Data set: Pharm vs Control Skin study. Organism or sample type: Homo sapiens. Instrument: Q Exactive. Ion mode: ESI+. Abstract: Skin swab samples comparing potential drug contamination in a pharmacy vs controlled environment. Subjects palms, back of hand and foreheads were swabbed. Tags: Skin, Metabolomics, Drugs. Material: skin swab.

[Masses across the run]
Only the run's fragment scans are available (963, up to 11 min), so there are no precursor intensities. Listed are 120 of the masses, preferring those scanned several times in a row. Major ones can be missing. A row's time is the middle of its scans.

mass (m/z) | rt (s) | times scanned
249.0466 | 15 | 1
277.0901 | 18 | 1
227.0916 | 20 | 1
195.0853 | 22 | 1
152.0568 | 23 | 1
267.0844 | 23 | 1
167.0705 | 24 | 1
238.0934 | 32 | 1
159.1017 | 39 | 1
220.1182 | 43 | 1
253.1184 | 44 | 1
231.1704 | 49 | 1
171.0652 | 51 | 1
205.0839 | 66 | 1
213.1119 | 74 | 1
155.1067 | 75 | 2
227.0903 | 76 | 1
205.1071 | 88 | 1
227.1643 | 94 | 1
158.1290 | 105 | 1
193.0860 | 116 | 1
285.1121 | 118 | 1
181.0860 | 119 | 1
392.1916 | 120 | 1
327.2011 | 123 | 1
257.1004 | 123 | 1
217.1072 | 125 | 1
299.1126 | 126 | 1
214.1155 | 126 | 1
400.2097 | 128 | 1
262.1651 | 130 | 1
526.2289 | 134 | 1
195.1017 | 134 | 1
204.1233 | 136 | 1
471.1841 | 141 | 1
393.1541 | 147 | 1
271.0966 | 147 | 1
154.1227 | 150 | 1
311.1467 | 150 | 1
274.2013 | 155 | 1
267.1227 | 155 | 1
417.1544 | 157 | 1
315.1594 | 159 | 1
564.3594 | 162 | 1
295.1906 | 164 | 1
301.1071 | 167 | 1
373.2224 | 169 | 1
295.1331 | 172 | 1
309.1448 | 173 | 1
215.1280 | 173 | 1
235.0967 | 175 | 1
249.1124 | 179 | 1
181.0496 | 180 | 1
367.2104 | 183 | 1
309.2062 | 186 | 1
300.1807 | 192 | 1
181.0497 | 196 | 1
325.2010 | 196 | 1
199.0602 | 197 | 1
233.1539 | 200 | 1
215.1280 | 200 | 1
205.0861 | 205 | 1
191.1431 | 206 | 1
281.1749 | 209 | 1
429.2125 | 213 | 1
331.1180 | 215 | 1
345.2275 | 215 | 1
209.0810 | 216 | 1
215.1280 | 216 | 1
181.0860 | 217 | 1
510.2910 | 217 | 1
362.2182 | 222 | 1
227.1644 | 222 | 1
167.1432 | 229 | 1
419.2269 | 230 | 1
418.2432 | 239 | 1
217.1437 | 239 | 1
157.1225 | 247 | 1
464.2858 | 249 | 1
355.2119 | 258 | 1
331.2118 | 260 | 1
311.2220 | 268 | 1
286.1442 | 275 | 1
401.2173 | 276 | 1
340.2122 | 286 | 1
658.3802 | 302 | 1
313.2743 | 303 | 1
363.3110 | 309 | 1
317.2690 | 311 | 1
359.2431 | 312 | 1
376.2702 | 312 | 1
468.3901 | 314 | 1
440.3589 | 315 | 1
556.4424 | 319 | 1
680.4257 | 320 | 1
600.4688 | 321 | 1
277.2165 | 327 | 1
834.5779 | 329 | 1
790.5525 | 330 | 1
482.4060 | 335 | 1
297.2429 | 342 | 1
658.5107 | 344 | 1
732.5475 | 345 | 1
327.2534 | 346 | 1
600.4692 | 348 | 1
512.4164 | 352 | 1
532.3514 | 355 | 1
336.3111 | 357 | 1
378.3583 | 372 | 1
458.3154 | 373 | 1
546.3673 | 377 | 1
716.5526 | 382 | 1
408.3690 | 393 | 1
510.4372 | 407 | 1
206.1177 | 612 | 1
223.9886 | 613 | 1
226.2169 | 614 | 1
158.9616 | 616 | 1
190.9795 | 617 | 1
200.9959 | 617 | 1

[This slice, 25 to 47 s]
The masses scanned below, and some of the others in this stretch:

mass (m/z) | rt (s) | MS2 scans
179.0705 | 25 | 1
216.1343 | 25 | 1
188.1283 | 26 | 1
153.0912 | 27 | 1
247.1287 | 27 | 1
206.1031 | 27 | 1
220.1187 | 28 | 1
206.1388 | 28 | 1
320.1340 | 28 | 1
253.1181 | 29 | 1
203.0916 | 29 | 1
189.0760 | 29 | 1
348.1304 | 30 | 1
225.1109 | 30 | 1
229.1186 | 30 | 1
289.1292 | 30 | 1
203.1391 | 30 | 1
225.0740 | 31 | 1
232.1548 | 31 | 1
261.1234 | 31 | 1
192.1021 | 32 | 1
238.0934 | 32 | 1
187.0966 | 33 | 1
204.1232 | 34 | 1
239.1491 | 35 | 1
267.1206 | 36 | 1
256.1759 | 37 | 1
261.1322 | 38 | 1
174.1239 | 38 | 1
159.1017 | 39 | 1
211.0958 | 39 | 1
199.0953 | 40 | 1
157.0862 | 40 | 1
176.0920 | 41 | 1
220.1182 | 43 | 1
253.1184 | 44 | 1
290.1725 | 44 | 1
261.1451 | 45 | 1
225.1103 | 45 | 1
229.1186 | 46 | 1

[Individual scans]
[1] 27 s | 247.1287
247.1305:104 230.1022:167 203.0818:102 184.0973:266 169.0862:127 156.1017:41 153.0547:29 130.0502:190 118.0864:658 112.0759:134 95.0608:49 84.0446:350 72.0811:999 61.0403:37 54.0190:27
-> Tentatively gamma-glutamylvaline, CC(C)C(NC(=O)CCC(N)C(=O)O)C(=O)O (C10H18N2O5, [M+H]+). (p = 0.70).
Peak formulas, by exact mass:
- 247.1305 = C10H19N2O5+ precursor
- 230.1022 = C10H16NO5+ (loss of NH3)
- 184.0973 = C9H14NO3+ (loss of CH5NO2)
- 169.0862 = C9H13O3+ (loss of CH6N2O2)
- 156.1017 = C8H14NO2+ (loss of C2H5NO3)
- 130.0502 = C5H8NO3+
- 118.0864 = C5H12NO2+
- 112.0759 = C6H10NO+
- 95.0608 = C5H7N2+
- 84.0446 = C4H6NO+
- 72.0811 = C4H10N+
Chance of each structure for C10H18N2O5 [M+H]+:
- 0.70 gamma-glutamylvaline, CC(C)C(NC(=O)CCC(N)C(=O)O)C(=O)O
- 0.04 2-amino-5-[[(1S)-1-carboxybutyl]amino]-5-oxopentanoic acid, CCCC(NC(=O)CCC(N)C(=O)O)C(=O)O
- 0.26 something else

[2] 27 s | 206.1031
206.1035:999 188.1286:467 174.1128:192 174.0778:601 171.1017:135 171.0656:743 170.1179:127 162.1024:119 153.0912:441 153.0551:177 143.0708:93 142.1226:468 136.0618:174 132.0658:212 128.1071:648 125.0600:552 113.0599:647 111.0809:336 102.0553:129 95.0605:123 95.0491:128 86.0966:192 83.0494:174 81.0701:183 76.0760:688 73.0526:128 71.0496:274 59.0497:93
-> Ion formula probably C8H16NO5+. This scan alone may not settle the call. (p = 0.87).
Peak formulas, by exact mass:
- 206.1035 = C8H16NO5+ precursor
- 171.0656 = C8H11O4+ (loss of H2O + NH3)
- 153.0551 = C8H9O3+ (loss of 2 H2O + NH3)
- 143.0708 = C7H11O3+ (loss of CH5NO2)
- 132.0658 = C5H10NO3+ (loss of C3H6O2)
- 128.1071 = C7H14NO+ (loss of CH2O4)
- 125.0600 = C7H9O2+
- 113.0599 = C6H9O2+ (loss of C2H7NO3)
- 111.0809 = C7H11O+ (loss of CH5NO4)
- 102.0553 = C4H8NO2+
- 95.0491 = C6H7O+
- 86.0966 = C5H12N+
- 83.0494 = C5H7O+
- 81.0701 = C6H9+
- 76.0760 = C3H10NO+
- 71.0496 = C4H7O+
- 59.0497 = C3H7O+

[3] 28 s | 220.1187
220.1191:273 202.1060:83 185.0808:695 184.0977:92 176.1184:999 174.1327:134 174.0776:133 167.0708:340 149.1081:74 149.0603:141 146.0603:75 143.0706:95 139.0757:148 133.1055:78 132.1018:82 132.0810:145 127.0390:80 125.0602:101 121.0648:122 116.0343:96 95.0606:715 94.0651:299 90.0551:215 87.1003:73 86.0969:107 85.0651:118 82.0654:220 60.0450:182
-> Ion formula probably C9H18NO5+. This scan alone may not settle the call. (p = 0.65).
Peak formulas, by exact mass:
- 220.1191 = C9H18NO5+ precursor
- 185.0808 = C9H13O4+ (loss of H2O + NH3)
- 184.0977 = C9H14NO3+ (loss of 2 H2O)
- 167.0708 = C9H11O3+ (loss of 2 H2O + NH3)
- 149.0603 = C9H9O2+
- 143.0706 = C7H11O3+ (loss of C2H7NO2)
- 139.0757 = C8H11O2+
- 127.0390 = C6H7O3+
- 125.0602 = C7H9O2+
- 121.0648 = C8H9O+
- 85.0651 = C5H9O+

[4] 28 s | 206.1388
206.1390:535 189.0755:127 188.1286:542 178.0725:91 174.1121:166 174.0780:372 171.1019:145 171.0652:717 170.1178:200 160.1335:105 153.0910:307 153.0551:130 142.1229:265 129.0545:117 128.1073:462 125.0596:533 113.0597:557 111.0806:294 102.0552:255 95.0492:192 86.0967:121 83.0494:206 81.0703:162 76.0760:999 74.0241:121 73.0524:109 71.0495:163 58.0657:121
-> [M+H]+ of C9H19NO4; probably Dexpanthenol, CC(C)(CO)C(O)C(=O)NCCCO or a near isomer. (p = 0.74).
Peak formulas, by exact mass:
- 206.1390 = C9H20NO4+ precursor
- 188.1286 = C9H18NO3+ (loss of H2O)
- 174.1121 = C8H16NO3+ (loss of CH4O)
- 171.1019 = C9H15O3+ (loss of H2O + NH3)
- 170.1178 = C9H16NO2+ (loss of 2 H2O)
- 160.1335 = C8H18NO2+ (loss of CH2O2)
- 153.0910 = C9H13O2+ (loss of 2 H2O + NH3)
- 142.1229 = C8H16NO+ (loss of CH2O2 + H2O)
- 129.0545 = C6H9O3+
- 128.1073 = C7H14NO+ (loss of C2H6O3)
- 125.0596 = C7H9O2+
- 113.0597 = C6H9O2+
- 111.0806 = C7H11O+
- 102.0552 = C4H8NO2+
- 95.0492 = C6H7O+
- 86.0967 = C5H12N+
- 83.0494 = C5H7O+
- 81.0703 = C6H9+
- 76.0760 = C3H10NO+
- 74.0241 = C2H4NO2+
- 71.0495 = C4H7O+
- 58.0657 = C3H8N+
Chance of each structure for C9H19NO4 [M+H]+:
- 0.35 Dexpanthenol, CC(C)(CO)C(O)C(=O)NCCCO
- 0.03 CC(C)(CO)C(O)C(=O)OCCCN (in silico)
- 0.62 something else

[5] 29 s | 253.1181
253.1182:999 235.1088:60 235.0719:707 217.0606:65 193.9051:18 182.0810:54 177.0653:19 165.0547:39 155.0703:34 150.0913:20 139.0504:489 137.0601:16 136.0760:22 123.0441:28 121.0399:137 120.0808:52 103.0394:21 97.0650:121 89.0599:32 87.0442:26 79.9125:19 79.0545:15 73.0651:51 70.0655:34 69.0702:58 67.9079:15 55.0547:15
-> C12H17N2O4+; most likely C12H16N2O4 as [M+H]+. No structure assigned. (p = 0.93).
Peak formulas, by exact mass:
- 253.1182 = C12H17N2O4+ precursor
- 235.1088 = C12H15N2O3+ (loss of H2O)
- 182.0810 = C9H12NO3+ (loss of C3H5NO)
- 165.0547 = C9H9O3+ (loss of C3H8N2O)
- 155.0703 = C8H11O3+ (loss of C4H6N2O)
- 139.0504 = C6H7N2O2+
- 121.0399 = C6H5N2O+
- 120.0808 = C8H10N+
- 97.0650 = C6H9O+
- 89.0599 = C4H9O2+
- 73.0651 = C4H9O+
- 70.0655 = C4H8N+
- 69.0702 = C5H9+

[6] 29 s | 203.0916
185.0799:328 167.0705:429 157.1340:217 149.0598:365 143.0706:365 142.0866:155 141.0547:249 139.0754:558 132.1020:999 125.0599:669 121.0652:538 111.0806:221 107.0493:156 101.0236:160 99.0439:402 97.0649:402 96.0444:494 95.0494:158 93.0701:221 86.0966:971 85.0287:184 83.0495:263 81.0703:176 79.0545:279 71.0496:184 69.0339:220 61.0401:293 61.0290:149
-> Precursor loses 2 H2O to 167.0705, 3 H2O to 149.0598, C2H4O2 to 143.0706, CH2O2 + H2O to 139.0754. Low-mass fragments fit 143.0706 C7H11O3+, 142.0866 C7H12NO2+, 141.0547 C7H9O3+, 125.0599 C7H9O2+, 111.0806 C7H11O+, 101.0236 C4H5O3+, 99.0439 C5H7O2+, 97.0649 C6H9O+, 96.0444 C5H6NO+, 95.0494 C6H7O+, 93.0701 C7H9+, 85.0287 C4H5O2+, 83.0495 C5H7O+, 81.0703 C6H9+, 79.0545 C6H7+, 71.0496 C4H7O+, 69.0339 C4H5O+.

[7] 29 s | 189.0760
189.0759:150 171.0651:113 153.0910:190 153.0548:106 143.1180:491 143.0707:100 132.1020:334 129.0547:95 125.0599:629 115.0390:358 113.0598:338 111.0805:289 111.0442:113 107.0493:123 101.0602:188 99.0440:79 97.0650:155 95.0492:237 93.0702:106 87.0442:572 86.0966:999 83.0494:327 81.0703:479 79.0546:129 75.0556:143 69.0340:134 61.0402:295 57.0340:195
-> Precursor loses H2O to 171.0651, 2 H2O to 153.0548, CH2O2 + H2O to 125.0599, C5H8O4 to 57.0340. Low-mass fragments fit 143.0707 C7H11O3+, 129.0547 C6H9O3+, 125.0599 C7H9O2+, 115.0390 C5H7O3+, 113.0598 C6H9O2+, 111.0805 C7H11O+, 111.0442 C6H7O2+, 101.0602 C5H9O2+, 99.0440 C5H7O2+, 97.0650 C6H9O+, 95.0492 C6H7O+, 87.0442 C4H7O2+, 83.0494 C5H7O+, 81.0703 C6H9+, 79.0546 C6H7+, 69.0340 C4H5O+, 57.0340 C3H5O+.

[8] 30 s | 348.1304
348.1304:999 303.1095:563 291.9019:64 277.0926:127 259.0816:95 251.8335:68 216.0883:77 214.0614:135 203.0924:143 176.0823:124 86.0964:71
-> Ion formula probably C15H18N5O5+. (p = 0.64).
Peak formulas, by exact mass:
- 348.1304 = C15H18N5O5+ precursor
- 303.1095 = C14H15N4O4+ (loss of CH3NO)
- 277.0926 = C12H13N4O4+ (loss of C3H5NO)
- 216.0883 = C10H10N5O+
- 214.0614 = C11H8N3O2+
- 176.0823 = C9H10N3O+
- 86.0964 = C5H12N+

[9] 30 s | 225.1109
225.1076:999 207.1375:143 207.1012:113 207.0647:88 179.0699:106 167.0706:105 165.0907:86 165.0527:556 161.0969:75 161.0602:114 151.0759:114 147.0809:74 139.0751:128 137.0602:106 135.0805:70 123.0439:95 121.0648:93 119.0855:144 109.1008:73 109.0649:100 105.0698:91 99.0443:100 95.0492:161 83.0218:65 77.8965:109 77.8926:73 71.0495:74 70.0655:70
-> Precursor loses H2O to 207.1012, C2H6O to 179.0699, C2H4O2 to 165.0907. Low-mass fragments fit 167.0706 C9H11O3+, 151.0759 C9H11O2+, 137.0602 C8H9O2+, 135.0805 C9H11O+, 123.0439 C7H7O2+, 121.0648 C8H9O+, 119.0855 C9H11+, 109.0649 C7H9O+, 105.0698 C8H9+, 99.0443 C5H7O2+, 95.0492 C6H7O+, 71.0495 C4H7O+, 70.0655 C4H8N+.

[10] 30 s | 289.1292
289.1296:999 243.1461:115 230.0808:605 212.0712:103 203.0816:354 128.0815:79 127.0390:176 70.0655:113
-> C14H17N4O3+; most likely C14H16N4O3 as [M+H]+. No structure assigned. This scan alone may not settle the call. (p = 0.73).
Peak formulas, by exact mass:
- 289.1296 = C14H17N4O3+ precursor
- 230.0808 = C13H12NO3+ (loss of CH5N3)
- 212.0712 = C13H10NO2+ (loss of CH7N3O)
- 203.0816 = C11H11N2O2+ (loss of C3H6N2O)
- 128.0815 = C5H10N3O+
- 127.0390 = C6H7O3+
- 70.0655 = C4H8N+

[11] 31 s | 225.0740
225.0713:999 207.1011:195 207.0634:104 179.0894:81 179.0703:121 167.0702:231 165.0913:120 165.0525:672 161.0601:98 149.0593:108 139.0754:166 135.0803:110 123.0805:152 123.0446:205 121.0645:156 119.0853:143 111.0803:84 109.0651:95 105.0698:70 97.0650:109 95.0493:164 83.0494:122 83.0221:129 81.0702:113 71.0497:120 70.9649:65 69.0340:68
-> Tentative formulas, best first: C9H14NaO5+, score 0.22. Precursor loses H2O to 207.0634, C2H4O2 to 165.0525. Low-mass fragments fit 135.0803 C9H11O+, 121.0645 C8H9O+, 119.0853 C9H11+, 111.0803 C7H11O+, 109.0651 C7H9O+, 105.0698 C8H9+, 97.0650 C6H9O+, 95.0493 C6H7O+, 83.0494 C5H7O+, 81.0702 C6H9+, 71.0497 C4H7O+, 69.0340 C4H5O+.

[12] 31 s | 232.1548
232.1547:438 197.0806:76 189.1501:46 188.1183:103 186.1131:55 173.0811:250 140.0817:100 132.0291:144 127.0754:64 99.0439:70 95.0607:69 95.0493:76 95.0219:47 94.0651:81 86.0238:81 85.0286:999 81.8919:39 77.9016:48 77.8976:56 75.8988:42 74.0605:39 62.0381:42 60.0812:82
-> acylcarnitine; CAR 4:0; C11H21NO4; [M+H]+. The spectrum gives chain length, not branching or attachment site.
Peak formulas, by exact mass:
- 232.1547 = C11H22NO4+ precursor
- 186.1131 = C9H16NO3+ (loss of C2H6O)
- 173.0811 = C8H13O4+ (loss of C3H9N)
- 132.0291 = C4H6NO4+
- 127.0754 = C7H11O2+
- 99.0439 = C5H7O2+
- 95.0493 = C6H7O+
- 94.0651 = C6H8N+
- 86.0238 = C3H4NO2+
- 85.0286 = C4H5O2+
- 60.0812 = C3H10N+

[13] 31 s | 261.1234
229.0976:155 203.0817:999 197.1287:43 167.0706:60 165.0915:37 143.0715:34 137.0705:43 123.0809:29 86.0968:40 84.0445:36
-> Ion formula probably C14H17N2O3+. Another ion of the same compound would help confirm this. (p = 0.78).
Peak formulas, by exact mass:
- 229.0976 = C13H13N2O2+ (loss of CH4O)
- 203.0817 = C11H11N2O2+ (loss of C3H6O)
- 167.0706 = C9H11O3+ (loss of C5H6N2)
- 137.0705 = C7H9N2O+
- 86.0968 = C5H12N+

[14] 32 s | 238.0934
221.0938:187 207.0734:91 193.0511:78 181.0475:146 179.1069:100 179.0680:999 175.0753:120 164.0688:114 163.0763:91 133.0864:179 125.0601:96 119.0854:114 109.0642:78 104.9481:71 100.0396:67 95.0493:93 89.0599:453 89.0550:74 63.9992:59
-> Ion formula C9H12N5O3+; adduct and structure open. This scan alone may not settle the call.

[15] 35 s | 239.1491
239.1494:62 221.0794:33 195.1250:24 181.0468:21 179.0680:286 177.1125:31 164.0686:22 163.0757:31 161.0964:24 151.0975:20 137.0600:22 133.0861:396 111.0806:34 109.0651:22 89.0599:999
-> Likely pentaethylene glycol, OCCOCCOCCOCCOCCO (C10H22O6, [M+H]+). (p = 0.87). Likely class: Organooxygen compounds.
Peak formulas, by exact mass:
- 239.1494 = C10H23O6+ precursor
- 133.0861 = C6H13O3+ (*CCOCCOCCO)
- 89.0599 = C4H9O2+ (*CCOCCO)
Chance of each structure for C10H22O6 [M+H]+:
- 0.87 pentaethylene glycol, OCCOCCOCCOCCOCCO
- 0.13 something else

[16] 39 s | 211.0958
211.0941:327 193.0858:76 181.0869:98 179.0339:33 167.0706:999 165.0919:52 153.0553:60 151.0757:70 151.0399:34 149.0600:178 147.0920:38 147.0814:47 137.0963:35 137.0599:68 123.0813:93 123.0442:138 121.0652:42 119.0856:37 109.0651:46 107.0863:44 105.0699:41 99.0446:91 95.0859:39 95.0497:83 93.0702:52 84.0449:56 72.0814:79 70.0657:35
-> Ion formula probably C11H15O4+. Possibly formed in the source. (p = 0.82).
Peak formulas, by exact mass:
- 193.0858 = C11H13O3+ (loss of H2O)
- 181.0869 = C10H13O3+ (loss of CH2O)
- 167.0706 = C9H11O3+ (loss of C2H4O)
- 165.0919 = C10H13O2+ (loss of CH2O2)
- 153.0553 = C8H9O3+ (loss of C3H6O)
- 151.0757 = C9H11O2+ (loss of C2H4O2)
- 149.0600 = C9H9O2+ (loss of C2H6O2)
- 147.0814 = C10H11O+ (loss of CH2O2 + H2O)
- 137.0599 = C8H9O2+ (loss of C3H6O2)
- 123.0442 = C7H7O2+ (loss of C4H8O2)
- 121.0652 = C8H9O+ (loss of C3H6O3)
- 109.0651 = C7H9O+
- 107.0863 = C8H11+
- 105.0699 = C8H9+
- 99.0446 = C5H7O2+
- 95.0497 = C6H7O+
- 93.0702 = C7H9+

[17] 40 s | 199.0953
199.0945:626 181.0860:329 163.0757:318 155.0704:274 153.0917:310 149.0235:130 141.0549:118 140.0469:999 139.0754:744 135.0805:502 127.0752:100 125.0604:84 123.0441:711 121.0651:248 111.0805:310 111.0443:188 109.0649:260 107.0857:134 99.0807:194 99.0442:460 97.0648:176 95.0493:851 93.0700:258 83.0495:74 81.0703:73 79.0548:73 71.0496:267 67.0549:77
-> Precursor loses H2O to 181.0860. Low-mass fragments fit 155.0704 C8H11O3+, 141.0549 C7H9O3+, 139.0754 C8H11O2+, 135.0805 C9H11O+, 127.0752 C7H11O2+, 123.0441 C7H7O2+, 121.0651 C8H9O+, 111.0805 C7H11O+, 111.0443 C6H7O2+, 109.0649 C7H9O+, 107.0857 C8H11+, 99.0807 C6H11O+, 99.0442 C5H7O2+, 97.0648 C6H9O+, 95.0493 C6H7O+, 93.0700 C7H9+, 83.0495 C5H7O+, 81.0703 C6H9+, 79.0548 C6H7+, 71.0496 C4H7O+.

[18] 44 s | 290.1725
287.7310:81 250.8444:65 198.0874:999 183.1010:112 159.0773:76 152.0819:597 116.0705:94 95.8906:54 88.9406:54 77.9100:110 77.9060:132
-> Low-mass fragments fit 116.0705 C5H10NO2+.

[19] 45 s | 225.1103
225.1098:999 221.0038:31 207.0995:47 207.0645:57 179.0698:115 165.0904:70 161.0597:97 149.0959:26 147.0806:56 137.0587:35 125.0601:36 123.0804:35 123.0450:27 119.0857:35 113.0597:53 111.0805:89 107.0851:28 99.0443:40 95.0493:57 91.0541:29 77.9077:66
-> Ion formula probably C10H18NaO4+. Possibly formed in the source. (p = 0.52).
Peak formulas, by exact mass:
- 225.1098 = C10H18NaO4+ precursor
- 207.0995 = C10H16NaO3+ (loss of H2O)
- 165.0904 = C10H13O2+
- 149.0959 = C10H13O+
- 147.0806 = C10H11O+
- 125.0601 = C7H9O2+
- 123.0450 = C7H7O2+
- 119.0857 = C9H11+
- 113.0597 = C6H9O2+
- 111.0805 = C7H11O+
- 107.0851 = C8H11+
- 99.0443 = C5H7O2+
- 95.0493 = C6H7O+
- 91.0541 = C7H7+

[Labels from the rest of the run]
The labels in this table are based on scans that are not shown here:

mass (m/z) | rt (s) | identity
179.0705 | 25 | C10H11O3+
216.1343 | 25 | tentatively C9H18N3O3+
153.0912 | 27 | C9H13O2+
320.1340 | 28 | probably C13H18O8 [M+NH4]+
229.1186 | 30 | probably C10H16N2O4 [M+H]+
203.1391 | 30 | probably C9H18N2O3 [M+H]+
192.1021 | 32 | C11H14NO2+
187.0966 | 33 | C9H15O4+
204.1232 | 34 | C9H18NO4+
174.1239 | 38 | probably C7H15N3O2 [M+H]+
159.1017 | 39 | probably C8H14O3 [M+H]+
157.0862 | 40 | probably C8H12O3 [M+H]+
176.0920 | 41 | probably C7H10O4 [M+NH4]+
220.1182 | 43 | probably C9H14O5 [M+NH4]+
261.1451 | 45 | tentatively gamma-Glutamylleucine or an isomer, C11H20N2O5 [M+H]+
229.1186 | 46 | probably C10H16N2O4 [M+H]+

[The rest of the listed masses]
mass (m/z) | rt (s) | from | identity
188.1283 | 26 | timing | probably [M+H-H2O]+ of the molecule that gives 206.1388 (likely Dexpanthenol or an isomer)
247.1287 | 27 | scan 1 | tentatively gamma-glutamylvaline, C10H18N2O5 [M+H]+
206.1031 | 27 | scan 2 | tentatively C8H16NO5+
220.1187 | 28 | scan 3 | tentatively C9H18NO5+
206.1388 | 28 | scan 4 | likely Dexpanthenol or an isomer, C9H19NO4 [M+H]+
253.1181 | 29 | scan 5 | probably C12H16N2O4 [M+H]+
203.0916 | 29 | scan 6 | unassigned
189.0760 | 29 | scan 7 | unassigned
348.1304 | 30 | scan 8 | tentatively C15H18N5O5+
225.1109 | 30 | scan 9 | unassigned
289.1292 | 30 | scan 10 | probably C14H16N4O3 [M+H]+
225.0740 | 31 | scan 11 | unassigned
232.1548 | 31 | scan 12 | CAR 4:0, C11H21NO4 [M+H]+
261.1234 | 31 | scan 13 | tentatively C14H17N2O3+
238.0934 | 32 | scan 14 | probably C9H12N5O3+
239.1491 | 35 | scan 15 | likely pentaethylene glycol, C10H22O6 [M+H]+, usually a lab contaminant
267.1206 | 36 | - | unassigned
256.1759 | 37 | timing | probably [M+NH4]+ of the molecule that gives 239.1491 (likely pentaethylene glycol), usually a lab contaminant
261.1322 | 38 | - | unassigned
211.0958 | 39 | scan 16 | tentatively C11H15O4+
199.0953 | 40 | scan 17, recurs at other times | unassigned (perhaps background, or a peak's tail)
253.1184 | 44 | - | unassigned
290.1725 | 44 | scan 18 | unassigned
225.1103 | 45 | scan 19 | tentatively C10H18NaO4+

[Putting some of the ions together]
- At 28 s, 2 masses probably come from one molecule, likely Dexpanthenol or an isomer (C9H19NO4): 206.1388 [M+H]+ and 188.1283 [M+H-H2O]+.
- At 35 s, 2 masses probably come from one molecule, likely pentaethylene glycol (C10H22O6), usually a lab contaminant: 239.1491 [M+H]+ and 256.1759 [M+NH4]+.